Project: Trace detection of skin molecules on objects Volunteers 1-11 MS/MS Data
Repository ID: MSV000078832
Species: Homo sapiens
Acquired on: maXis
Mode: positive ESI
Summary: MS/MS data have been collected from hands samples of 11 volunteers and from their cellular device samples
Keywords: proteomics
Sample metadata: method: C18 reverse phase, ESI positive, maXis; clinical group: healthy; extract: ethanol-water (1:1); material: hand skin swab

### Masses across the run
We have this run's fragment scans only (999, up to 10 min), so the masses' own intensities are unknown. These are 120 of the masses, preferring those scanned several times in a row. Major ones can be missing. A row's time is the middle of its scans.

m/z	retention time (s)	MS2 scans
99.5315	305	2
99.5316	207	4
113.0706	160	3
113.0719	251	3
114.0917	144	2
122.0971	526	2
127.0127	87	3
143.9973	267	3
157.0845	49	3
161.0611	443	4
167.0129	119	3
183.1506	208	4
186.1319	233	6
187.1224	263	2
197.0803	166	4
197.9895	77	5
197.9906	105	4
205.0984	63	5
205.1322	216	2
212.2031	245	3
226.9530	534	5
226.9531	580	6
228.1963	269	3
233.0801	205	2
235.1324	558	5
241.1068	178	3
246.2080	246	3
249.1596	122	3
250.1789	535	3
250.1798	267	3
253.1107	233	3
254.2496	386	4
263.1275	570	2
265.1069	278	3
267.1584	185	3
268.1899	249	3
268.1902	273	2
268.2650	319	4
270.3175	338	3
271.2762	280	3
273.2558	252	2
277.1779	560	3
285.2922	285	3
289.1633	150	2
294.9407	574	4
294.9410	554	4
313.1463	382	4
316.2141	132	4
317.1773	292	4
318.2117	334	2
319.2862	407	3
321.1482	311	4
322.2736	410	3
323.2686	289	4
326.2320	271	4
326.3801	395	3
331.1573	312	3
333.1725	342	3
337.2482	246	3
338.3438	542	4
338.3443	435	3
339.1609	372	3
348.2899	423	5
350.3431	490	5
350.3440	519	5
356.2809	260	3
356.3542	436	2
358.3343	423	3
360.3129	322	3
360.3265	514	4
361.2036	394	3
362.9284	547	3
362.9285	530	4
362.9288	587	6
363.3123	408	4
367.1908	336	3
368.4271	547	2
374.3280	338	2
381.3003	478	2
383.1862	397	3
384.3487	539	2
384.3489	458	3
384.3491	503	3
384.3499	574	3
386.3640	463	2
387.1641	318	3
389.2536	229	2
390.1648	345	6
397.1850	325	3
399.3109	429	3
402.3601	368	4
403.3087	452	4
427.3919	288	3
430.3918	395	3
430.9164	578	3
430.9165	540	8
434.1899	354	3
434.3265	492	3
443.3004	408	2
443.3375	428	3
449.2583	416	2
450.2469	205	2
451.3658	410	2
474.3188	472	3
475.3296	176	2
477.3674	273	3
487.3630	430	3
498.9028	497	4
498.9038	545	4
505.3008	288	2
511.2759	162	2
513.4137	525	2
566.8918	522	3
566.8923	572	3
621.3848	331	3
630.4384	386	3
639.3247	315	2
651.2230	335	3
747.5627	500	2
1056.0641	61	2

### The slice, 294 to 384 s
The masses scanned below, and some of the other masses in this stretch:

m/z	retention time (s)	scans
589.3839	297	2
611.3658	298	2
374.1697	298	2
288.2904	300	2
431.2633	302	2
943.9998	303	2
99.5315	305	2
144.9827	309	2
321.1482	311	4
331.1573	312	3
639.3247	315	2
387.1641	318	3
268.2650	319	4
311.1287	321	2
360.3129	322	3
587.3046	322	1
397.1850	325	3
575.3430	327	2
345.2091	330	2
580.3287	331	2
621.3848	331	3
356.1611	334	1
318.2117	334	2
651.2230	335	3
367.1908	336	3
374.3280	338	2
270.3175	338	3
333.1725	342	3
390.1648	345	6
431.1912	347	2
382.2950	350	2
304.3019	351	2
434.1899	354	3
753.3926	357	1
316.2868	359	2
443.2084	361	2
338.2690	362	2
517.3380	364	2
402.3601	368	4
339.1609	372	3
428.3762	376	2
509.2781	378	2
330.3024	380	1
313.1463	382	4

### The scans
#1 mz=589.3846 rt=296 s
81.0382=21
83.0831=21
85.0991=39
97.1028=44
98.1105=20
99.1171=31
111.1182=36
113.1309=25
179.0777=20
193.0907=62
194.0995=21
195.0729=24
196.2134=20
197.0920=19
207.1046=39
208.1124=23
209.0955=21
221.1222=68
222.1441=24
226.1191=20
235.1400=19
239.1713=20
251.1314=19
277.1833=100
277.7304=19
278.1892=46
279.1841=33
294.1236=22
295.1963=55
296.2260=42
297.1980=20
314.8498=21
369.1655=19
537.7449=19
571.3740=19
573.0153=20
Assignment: Ion formula C28H61O8S2+; adduct and structure open. This scan alone may not settle the call.

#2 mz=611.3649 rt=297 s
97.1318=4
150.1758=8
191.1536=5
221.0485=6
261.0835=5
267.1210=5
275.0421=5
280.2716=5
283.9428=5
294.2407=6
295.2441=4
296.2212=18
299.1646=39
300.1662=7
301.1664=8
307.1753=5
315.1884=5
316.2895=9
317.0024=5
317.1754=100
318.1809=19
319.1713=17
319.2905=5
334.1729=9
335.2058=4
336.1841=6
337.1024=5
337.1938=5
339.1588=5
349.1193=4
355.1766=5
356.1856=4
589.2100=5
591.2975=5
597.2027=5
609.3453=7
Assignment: Tentative composition C28H60NaO8S2+. Another ion of the same compound would help confirm this.
Peak formulas, by exact mass:
  221.0485 C8H13O5S+
  355.1766 C15H31O7S+

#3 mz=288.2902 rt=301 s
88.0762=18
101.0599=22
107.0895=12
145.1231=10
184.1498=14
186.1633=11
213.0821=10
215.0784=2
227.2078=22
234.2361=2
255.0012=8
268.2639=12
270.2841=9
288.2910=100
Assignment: Tentative composition C17H38NO2+. This scan alone may not settle the call.

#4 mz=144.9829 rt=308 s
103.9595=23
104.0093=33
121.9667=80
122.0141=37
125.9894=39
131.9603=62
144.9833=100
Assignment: Likely iron adduct ion: FeC3H7NO2+. This scan alone may not settle the call.

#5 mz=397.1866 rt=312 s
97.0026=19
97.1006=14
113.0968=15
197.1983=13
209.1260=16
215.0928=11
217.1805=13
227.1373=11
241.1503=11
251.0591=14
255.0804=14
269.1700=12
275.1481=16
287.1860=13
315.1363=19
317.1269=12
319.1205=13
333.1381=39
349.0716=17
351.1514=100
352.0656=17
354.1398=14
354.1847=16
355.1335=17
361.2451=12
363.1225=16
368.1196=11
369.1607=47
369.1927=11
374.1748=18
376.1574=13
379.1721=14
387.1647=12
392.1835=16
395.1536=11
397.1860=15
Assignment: Neutral losses: H2O to 379.1721.

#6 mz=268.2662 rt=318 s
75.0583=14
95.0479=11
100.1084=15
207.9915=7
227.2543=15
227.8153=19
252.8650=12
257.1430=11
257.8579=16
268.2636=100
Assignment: Tentative composition C17H34NO+. Another ion of the same compound would help confirm this.

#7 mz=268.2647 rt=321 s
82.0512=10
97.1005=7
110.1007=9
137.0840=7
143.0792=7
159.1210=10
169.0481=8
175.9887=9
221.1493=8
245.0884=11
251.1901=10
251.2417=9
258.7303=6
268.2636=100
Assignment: Tentative composition C17H34NO+. Possibly formed in the source.

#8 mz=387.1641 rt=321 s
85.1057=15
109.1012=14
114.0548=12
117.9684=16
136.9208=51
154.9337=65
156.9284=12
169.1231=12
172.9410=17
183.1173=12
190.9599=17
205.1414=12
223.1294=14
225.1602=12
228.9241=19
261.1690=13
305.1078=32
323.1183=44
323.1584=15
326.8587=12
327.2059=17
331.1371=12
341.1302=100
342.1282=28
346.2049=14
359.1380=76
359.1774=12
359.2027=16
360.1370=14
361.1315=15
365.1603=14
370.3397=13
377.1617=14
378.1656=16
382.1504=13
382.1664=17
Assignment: Unknown.

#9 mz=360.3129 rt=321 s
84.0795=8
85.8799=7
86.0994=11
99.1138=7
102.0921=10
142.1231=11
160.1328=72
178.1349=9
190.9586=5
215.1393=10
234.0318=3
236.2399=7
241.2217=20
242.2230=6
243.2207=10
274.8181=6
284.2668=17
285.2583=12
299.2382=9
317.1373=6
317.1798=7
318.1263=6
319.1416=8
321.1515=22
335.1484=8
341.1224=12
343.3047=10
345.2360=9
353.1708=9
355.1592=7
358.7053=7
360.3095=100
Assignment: Tentative formulas, best first: C20H42NO4+ 0.12.

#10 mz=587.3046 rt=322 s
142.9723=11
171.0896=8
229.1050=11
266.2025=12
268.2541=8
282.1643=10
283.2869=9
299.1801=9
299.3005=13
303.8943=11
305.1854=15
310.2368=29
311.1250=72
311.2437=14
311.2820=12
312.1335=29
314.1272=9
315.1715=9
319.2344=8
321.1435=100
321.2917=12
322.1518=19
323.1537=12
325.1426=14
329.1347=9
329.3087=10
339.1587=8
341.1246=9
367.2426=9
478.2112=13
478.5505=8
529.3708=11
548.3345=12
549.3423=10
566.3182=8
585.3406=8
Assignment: Tentative formulas, best first: C32H44KN4O4+ 0.57. If right, neutral C32H44N4O4, [M+K]+. Assuming C32H44KN4O4+: assigned product ions: 367.2426 C28H31+, 323.1537 C18H24KN2O+, 322.1518 C14H25KN3O3+, 319.2344 C14H31N4O4+, 311.1250 C15H20KN4O+, 310.2368 C18H32NO3+, 299.1801 C23H23+, 229.1050 C7H18KN4O2+, 171.0896 C6H16KN2O+.

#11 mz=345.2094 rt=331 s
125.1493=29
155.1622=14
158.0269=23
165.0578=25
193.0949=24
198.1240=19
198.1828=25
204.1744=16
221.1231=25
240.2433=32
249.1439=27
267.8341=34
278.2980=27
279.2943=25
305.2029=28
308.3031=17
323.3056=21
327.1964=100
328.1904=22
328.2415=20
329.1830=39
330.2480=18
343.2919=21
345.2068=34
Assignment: Tentative composition C21H29O4+. Some main peaks are unassigned, so the spectrum may be mixed.

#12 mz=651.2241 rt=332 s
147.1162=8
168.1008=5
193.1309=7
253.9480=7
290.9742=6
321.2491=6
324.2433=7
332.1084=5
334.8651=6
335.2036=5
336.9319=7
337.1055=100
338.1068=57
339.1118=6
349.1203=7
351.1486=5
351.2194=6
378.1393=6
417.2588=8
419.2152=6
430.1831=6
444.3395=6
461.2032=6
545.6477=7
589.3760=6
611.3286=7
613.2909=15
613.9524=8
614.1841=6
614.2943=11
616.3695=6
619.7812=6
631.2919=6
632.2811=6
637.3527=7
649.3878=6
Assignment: Likely Diethylene glycol dibenzoate, O=C(OCCOCCOC(=O)c1ccccc1)c1ccccc1 (C18H18O5, [2M+Na]+). Another ion of the same compound would help confirm this.
Peak formulas, by exact mass:
  147.1162 C11H15+
  417.2588 C32H33+

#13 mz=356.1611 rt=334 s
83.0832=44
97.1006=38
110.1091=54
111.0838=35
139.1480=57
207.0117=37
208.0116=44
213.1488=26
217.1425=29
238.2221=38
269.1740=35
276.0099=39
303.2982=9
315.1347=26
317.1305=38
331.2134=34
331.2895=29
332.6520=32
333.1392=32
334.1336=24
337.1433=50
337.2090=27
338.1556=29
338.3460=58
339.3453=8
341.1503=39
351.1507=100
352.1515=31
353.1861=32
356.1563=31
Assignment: No annotation.

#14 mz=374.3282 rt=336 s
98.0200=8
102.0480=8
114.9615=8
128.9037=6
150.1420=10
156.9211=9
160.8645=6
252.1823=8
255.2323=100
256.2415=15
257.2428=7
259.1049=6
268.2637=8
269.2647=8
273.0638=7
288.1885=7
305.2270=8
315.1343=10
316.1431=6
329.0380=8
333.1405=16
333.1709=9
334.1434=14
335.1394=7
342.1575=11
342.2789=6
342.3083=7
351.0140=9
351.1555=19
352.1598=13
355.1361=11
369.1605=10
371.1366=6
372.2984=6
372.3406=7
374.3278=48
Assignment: Tentative composition C21H44NO4+. This scan alone may not settle the call.

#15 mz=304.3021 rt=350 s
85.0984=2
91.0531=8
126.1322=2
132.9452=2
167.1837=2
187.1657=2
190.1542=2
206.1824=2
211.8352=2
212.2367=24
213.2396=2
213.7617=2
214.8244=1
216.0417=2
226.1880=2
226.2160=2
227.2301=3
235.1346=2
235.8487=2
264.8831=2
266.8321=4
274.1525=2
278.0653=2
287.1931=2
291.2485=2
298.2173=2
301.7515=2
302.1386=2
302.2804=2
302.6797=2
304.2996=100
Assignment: Ion formula C21H38N+; adduct and structure open.
Peak formulas, by exact mass:
  91.0531 C7H7+
  212.2367 C14H30N+
  304.2996 C21H38N+ (precursor)

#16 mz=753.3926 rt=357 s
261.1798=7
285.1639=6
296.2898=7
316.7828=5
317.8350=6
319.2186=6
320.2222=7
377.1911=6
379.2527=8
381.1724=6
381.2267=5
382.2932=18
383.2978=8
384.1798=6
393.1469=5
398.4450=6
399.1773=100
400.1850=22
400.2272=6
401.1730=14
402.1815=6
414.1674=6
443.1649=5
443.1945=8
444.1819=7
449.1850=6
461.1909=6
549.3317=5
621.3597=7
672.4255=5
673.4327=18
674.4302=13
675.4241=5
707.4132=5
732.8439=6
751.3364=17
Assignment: Neutral losses: SO3 to 673.4327.

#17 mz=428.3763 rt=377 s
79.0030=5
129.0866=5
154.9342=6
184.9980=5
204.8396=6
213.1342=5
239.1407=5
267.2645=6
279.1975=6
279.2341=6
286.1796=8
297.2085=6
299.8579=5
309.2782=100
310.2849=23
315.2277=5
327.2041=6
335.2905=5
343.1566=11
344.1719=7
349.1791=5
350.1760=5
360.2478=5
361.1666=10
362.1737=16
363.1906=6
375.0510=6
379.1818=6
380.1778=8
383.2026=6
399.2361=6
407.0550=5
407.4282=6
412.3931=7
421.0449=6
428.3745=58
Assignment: Ion formula C25H50NO4+; adduct and structure open.
Peak formulas, by exact mass:
  309.2782 C20H37O2+
  428.3745 C25H50NO4+ (precursor)

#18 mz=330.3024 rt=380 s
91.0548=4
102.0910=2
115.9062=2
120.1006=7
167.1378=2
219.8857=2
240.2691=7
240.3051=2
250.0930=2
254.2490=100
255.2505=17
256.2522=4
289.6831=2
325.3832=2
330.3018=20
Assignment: Tentative formulas, best first: C19H40NO3+ 0.40.

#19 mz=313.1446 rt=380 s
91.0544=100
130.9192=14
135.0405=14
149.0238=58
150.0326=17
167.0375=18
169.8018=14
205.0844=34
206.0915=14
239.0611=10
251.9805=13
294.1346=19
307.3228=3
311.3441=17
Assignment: Benzyl butyl phthalate, CCCCOC(=O)c1ccccc1C(=O)OCc1ccccc1 or a close isomer (C19H20O4, [M+H]+).
Structure candidates for C19H20O4 [M+H]+, most likely first:
  Benzyl butyl phthalate, CCCCOC(=O)c1ccccc1C(=O)OCc1ccccc1 44%
  not listed 56%
Peak formulas, by exact mass:
  91.0544 C7H7+
  149.0238 C8H5O3+
  205.0844 C12H13O3+

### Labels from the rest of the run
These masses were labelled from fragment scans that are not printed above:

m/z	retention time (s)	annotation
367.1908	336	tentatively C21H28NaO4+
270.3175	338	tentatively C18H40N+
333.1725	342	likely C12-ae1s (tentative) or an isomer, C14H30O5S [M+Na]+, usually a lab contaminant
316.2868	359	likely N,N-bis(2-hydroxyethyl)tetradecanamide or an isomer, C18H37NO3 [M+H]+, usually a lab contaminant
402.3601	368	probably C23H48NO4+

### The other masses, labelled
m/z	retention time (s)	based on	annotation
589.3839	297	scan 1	probably C28H61O8S2+
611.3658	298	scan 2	tentatively C28H60NaO8S2+
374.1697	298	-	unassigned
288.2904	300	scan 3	tentatively C17H38NO2+
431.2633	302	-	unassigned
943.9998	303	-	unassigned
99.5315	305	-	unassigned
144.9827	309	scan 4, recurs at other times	probably an iron adduct ion (perhaps background, or a peak's tail)
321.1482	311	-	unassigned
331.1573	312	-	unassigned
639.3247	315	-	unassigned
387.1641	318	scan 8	unassigned
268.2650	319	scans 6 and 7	tentatively C17H34NO+
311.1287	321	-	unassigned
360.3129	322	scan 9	unassigned
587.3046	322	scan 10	unassigned
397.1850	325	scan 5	unassigned
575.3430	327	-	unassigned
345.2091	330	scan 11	tentatively C21H29O4+ (the spectrum may be mixed)
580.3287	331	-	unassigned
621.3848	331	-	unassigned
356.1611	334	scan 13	unassigned
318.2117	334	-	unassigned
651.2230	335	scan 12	likely Diethylene glycol dibenzoate, C18H18O5 [2M+Na]+, usually a lab contaminant
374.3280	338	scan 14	tentatively C21H44NO4+
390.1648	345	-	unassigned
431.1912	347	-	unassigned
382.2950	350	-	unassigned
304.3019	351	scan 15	C21H38N+
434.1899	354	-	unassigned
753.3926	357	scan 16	unassigned
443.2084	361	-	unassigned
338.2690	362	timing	probably [M+Na]+ of the molecule that gives 316.2868 (likely N,N-bis(2-hydroxyethyl)tetradecanamide or an isomer), usually a lab contaminant
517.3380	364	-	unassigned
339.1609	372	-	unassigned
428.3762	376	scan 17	C25H50NO4+
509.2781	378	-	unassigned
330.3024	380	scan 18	unassigned
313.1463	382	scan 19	Benzyl butyl phthalate or an isomer, C19H20O4 [M+H]+, usually a lab contaminant

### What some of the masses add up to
- At 359 s, 2 masses probably come from one molecule, likely N,N-bis(2-hydroxyethyl)tetradecanamide or an isomer (C18H37NO3), usually a lab contaminant: 316.2868 [M+H]+ and 338.2690 [M+Na]+.